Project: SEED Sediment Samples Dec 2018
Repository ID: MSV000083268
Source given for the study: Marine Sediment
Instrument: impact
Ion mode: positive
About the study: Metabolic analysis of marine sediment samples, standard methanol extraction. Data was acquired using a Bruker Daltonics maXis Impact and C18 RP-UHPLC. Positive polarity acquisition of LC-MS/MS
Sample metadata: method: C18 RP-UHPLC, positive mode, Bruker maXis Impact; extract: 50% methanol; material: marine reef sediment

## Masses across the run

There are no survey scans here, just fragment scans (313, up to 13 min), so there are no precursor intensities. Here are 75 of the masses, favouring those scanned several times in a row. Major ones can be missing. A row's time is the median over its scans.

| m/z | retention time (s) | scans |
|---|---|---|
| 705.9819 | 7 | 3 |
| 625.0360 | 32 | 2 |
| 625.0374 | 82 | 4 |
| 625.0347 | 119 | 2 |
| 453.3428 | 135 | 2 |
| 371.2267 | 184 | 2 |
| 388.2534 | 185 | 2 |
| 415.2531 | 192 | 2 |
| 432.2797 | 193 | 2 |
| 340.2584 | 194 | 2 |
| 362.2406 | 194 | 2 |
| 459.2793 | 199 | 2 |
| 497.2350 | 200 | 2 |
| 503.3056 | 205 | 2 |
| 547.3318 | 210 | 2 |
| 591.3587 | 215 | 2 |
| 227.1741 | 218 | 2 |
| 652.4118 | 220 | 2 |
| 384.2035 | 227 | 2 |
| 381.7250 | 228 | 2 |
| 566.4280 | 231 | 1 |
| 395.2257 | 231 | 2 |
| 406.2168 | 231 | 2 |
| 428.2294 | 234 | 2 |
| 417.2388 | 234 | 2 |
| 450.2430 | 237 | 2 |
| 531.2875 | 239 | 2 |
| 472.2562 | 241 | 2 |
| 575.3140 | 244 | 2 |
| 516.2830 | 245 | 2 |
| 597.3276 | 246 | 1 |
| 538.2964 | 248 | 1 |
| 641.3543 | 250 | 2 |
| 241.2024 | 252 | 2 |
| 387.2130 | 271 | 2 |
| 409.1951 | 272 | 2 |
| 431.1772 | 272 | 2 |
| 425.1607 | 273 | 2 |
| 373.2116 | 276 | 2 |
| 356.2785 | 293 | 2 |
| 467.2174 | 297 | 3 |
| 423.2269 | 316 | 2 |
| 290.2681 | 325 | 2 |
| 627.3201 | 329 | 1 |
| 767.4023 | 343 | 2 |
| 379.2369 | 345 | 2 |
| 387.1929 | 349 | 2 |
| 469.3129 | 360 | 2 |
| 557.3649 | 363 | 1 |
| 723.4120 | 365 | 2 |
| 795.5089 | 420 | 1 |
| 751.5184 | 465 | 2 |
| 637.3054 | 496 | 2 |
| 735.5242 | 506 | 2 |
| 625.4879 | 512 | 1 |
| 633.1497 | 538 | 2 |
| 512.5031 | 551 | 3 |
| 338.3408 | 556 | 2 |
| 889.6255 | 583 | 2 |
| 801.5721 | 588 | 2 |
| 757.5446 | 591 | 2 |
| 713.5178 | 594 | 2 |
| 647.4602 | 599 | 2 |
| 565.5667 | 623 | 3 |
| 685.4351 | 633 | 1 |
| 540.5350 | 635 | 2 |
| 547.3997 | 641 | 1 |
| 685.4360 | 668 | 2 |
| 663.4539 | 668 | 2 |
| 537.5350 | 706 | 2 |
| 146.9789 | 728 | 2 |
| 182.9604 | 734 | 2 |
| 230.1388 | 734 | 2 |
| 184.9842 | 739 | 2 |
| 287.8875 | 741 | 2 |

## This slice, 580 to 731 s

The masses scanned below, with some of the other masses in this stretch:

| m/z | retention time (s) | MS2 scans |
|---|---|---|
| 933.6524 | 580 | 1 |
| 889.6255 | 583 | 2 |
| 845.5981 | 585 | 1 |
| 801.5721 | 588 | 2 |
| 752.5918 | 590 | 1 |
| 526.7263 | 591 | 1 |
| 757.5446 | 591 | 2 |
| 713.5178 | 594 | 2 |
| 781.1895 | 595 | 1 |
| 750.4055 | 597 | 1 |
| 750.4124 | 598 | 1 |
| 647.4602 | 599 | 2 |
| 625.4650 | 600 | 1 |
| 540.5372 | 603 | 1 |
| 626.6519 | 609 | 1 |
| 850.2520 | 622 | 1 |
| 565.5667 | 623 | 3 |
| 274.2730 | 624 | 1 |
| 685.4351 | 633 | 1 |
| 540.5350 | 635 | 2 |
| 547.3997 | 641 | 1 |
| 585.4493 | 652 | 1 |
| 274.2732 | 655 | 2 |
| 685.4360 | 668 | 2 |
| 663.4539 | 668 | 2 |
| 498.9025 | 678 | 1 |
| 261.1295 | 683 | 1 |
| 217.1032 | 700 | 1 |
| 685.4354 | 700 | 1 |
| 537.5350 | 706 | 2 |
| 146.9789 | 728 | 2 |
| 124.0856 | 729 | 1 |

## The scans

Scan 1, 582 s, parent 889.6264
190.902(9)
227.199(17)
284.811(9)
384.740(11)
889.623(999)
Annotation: Ion formula probably C46H90NaO14+. A better scan would help confirm this.

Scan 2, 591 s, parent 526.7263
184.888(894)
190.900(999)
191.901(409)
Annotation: Likely inorganic or metal-containing ion. A better scan would help confirm this. (p = 0.78)

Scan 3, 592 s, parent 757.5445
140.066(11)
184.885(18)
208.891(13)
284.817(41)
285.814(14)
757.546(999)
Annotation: Ion formula probably C40H78NaO11+. This ion alone may not settle the call.

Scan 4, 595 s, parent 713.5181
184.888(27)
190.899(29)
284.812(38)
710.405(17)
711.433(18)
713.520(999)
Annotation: The ion is C38H74NaO10+. This ion alone may not settle the call.

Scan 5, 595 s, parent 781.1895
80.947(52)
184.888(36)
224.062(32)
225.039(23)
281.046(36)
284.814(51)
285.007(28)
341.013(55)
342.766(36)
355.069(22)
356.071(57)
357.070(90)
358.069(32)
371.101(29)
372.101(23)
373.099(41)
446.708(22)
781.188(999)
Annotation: Likely siloxane background ion. A better scan would help confirm this. (p = 0.93)

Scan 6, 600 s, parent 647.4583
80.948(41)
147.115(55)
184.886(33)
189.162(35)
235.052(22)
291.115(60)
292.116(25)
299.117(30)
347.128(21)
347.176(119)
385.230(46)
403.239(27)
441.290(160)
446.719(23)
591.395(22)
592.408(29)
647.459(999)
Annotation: [M+H]+ of C42H63O3P; best candidate, uncertain: Irgafos 168, CC(C)(C)c1ccc(OP(Oc2ccc(C(C)(C)C)cc2C(C)(C)C)Oc2ccc(C(C)(C)C)cc2C(C)(C)C)c(C(C)(C)C)c1. (p = 0.59).
Annotated peaks: 235.052 C12H12O3P+; 291.115 C23H15+; 347.176 C20H28O3P+; 403.239 C24H36O3P+; 591.395 C38H56O3P+ (loss of C4H8); 647.459 C42H64O3P+ precursor
Possible structures for C42H63O3P [M+H]+ (probability): Irgafos 168, CC(C)(C)c1ccc(OP(Oc2ccc(C(C)(C)C)cc2C(C)(C)C)Oc2ccc(C(C)(C)C)cc2C(C)(C)C)c(C(C)(C)C)c1 0.59; tris(3,5-ditert-butylphenyl) phosphite, CC(C)(C)c1cc(OP(Oc2cc(C(C)(C)C)cc(C(C)(C)C)c2)Oc2cc(C(C)(C)C)cc(C(C)(C)C)c2)cc(C(C)(C)C)c1 0.04; none of these 0.37

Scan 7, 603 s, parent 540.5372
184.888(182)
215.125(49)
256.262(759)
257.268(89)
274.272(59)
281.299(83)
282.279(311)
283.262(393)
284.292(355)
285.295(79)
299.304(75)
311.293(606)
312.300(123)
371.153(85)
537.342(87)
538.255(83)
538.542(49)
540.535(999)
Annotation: Ion formula probably C34H70NO3+. A better scan would help confirm this.

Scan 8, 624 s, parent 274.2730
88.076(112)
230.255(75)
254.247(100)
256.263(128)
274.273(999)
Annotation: Ion formula probably C16H36NO2+. A better scan would help confirm this. (p = 0.89).
Annotated peaks: 88.076 C4H10NO+; 256.263 C16H34NO+ (loss of H2O); 274.273 C16H36NO2+ precursor

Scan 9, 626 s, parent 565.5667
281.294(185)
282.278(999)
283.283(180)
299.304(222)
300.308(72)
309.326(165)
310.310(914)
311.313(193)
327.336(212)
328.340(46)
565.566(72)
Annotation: [M+H]+ of C36H72N2O2; probably N-[2-(hexadecanoylamino)ethyl]octadecanamide, CCCCCCCCCCCCCCCCCC(=O)NCCNC(=O)CCCCCCCCCCCCCCC or a near isomer. (p = 0.73).
Annotated peaks: 281.294 C18H37N2+; 282.278 C18H36NO+; 299.304 C18H39N2O+; 309.326 C20H41N2+; 310.310 C20H40NO+; 327.336 C20H43N2O+; 565.566 C36H73N2O2+ precursor

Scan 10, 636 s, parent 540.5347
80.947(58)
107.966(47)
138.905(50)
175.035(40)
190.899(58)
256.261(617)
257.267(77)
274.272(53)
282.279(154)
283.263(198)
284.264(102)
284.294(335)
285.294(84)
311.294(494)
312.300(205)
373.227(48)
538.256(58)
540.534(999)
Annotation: The ion is C34H70NO3+. A better scan would help confirm this. (p = 0.95).
Annotated peaks: 282.279 C18H36NO+; 283.263 C18H35O2+; 284.294 C18H38NO+; 311.294 C20H39O2+

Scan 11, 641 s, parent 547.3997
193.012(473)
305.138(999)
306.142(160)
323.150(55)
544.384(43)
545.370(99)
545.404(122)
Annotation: Ion C33H55O6+, likely [M+H]+ of C33H54O6; structure open. (p = 0.99).
Annotated peaks: 193.012 C9H5O5+; 305.138 C17H21O5+
Possible structures for C33H54O6 [M+H]+ (probability): Tris(2-ethylhexyl)trimellitate, CCCCC(CC)COC(=O)c1ccc(C(=O)OCC(CC)CCCC)c(C(=O)OCC(CC)CCCC)c1 0.27; trioctyl benzene-1,2,4-tricarboxylate, CCCCCCCCOC(=O)c1ccc(C(=O)OCCCCCCCC)c(C(=O)OCCCCCCCC)c1 0.19; tris(6-methylheptyl) benzene-1,2,4-tricarboxylate, CC(C)CCCCCOC(=O)c1ccc(C(=O)OCCCCCC(C)C)c(C(=O)OCCCCCC(C)C)c1 0.05; trioctan-2-yl benzene-1,2,4-tricarboxylate, CCCCCCC(C)OC(=O)c1ccc(C(=O)OC(C)CCCCCC)c(C(=O)OC(C)CCCCCC)c1 0.04; none of these 0.45

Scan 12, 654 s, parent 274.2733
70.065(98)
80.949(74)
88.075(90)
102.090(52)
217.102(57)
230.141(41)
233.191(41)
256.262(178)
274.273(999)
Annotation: Ion C16H36NO2+, likely [M+H]+ of C16H35NO2; structure open. (p = 0.70).
Annotated peaks: 70.065 C4H8N+; 102.090 C5H12NO+; 256.262 C16H34NO+ (loss of H2O); 274.273 C16H36NO2+ precursor
Possible structures for C16H35NO2 [M+H]+ (probability): Lauryldiethanolamine, CCCCCCCCCCCCN(CCO)CCO 0.30; none of these 0.70

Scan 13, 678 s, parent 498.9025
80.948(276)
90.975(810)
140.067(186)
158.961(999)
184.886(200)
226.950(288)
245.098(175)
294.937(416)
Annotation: Likely salt cluster ion. (p = 0.96)

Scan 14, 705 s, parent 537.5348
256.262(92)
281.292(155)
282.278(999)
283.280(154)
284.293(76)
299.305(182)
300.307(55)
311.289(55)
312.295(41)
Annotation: Tentatively N-[2-(hexadecanoylamino)ethyl]hexadecanamide, CCCCCCCCCCCCCCCC(=O)NCCNC(=O)CCCCCCCCCCCCCCC or a related isomer (C34H68N2O2, [M+H]+). (p = 0.65). Likely class: Fatty Acyls. A better scan would help confirm this.
Annotated peaks: 282.278 C18H36NO+; 299.305 C18H39N2O+

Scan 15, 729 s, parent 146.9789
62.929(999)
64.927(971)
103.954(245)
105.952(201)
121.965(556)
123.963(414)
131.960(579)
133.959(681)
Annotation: Likely inorganic or metal-containing ion. (p = 0.80)

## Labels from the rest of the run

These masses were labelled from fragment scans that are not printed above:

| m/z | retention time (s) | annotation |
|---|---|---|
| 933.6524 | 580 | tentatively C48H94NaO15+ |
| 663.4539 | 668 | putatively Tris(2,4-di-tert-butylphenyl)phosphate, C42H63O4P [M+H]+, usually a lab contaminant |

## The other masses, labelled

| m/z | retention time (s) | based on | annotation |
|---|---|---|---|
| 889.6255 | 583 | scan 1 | tentatively C46H90NaO14+ |
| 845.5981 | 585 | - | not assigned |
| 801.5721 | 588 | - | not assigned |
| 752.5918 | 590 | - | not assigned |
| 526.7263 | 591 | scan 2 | probably an inorganic or metal-containing ion |
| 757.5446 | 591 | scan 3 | tentatively C40H78NaO11+ |
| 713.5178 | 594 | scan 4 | probably C38H74NaO10+ |
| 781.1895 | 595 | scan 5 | probably a siloxane background ion |
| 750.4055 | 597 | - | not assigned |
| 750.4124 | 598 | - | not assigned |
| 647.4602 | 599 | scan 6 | tentatively Irgafos 168, C42H63O3P [M+H]+, usually a lab contaminant |
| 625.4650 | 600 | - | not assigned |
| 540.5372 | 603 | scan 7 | tentatively C34H70NO3+ |
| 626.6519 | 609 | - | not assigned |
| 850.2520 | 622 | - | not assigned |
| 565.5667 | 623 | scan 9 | likely N-[2-(hexadecanoylamino)ethyl]octadecanamide or an isomer, C36H72N2O2 [M+H]+, usually a lab contaminant |
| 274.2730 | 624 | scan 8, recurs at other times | tentatively C16H36NO2+ (perhaps background, or a peak's tail) |
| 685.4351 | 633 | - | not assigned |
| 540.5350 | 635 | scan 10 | probably C34H70NO3+ |
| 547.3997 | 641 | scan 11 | probably C33H54O6 [M+H]+ |
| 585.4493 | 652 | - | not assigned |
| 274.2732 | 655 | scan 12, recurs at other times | probably C16H35NO2 [M+H]+ (perhaps background, or a peak's tail) |
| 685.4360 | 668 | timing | probably [M+Na]+ of the molecule that gives 663.4539 (putatively Tris(2,4-di-tert-butylphenyl)phosphate), usually a lab contaminant |
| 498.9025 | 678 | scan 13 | probably a salt cluster ion |
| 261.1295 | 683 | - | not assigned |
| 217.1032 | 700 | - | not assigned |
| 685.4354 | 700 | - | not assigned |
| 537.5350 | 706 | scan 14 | tentatively N-[2-(hexadecanoylamino)ethyl]hexadecanamide or an isomer, C34H68N2O2 [M+H]+, usually a lab contaminant |
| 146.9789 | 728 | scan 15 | probably an inorganic or metal-containing ion |
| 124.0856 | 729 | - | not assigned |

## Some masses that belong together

- At 668 s, 2 masses probably come from one molecule, putatively Tris(2,4-di-tert-butylphenyl)phosphate (C42H63O4P), usually a lab contaminant: 663.4539 [M+H]+ and 685.4360 [M+Na]+.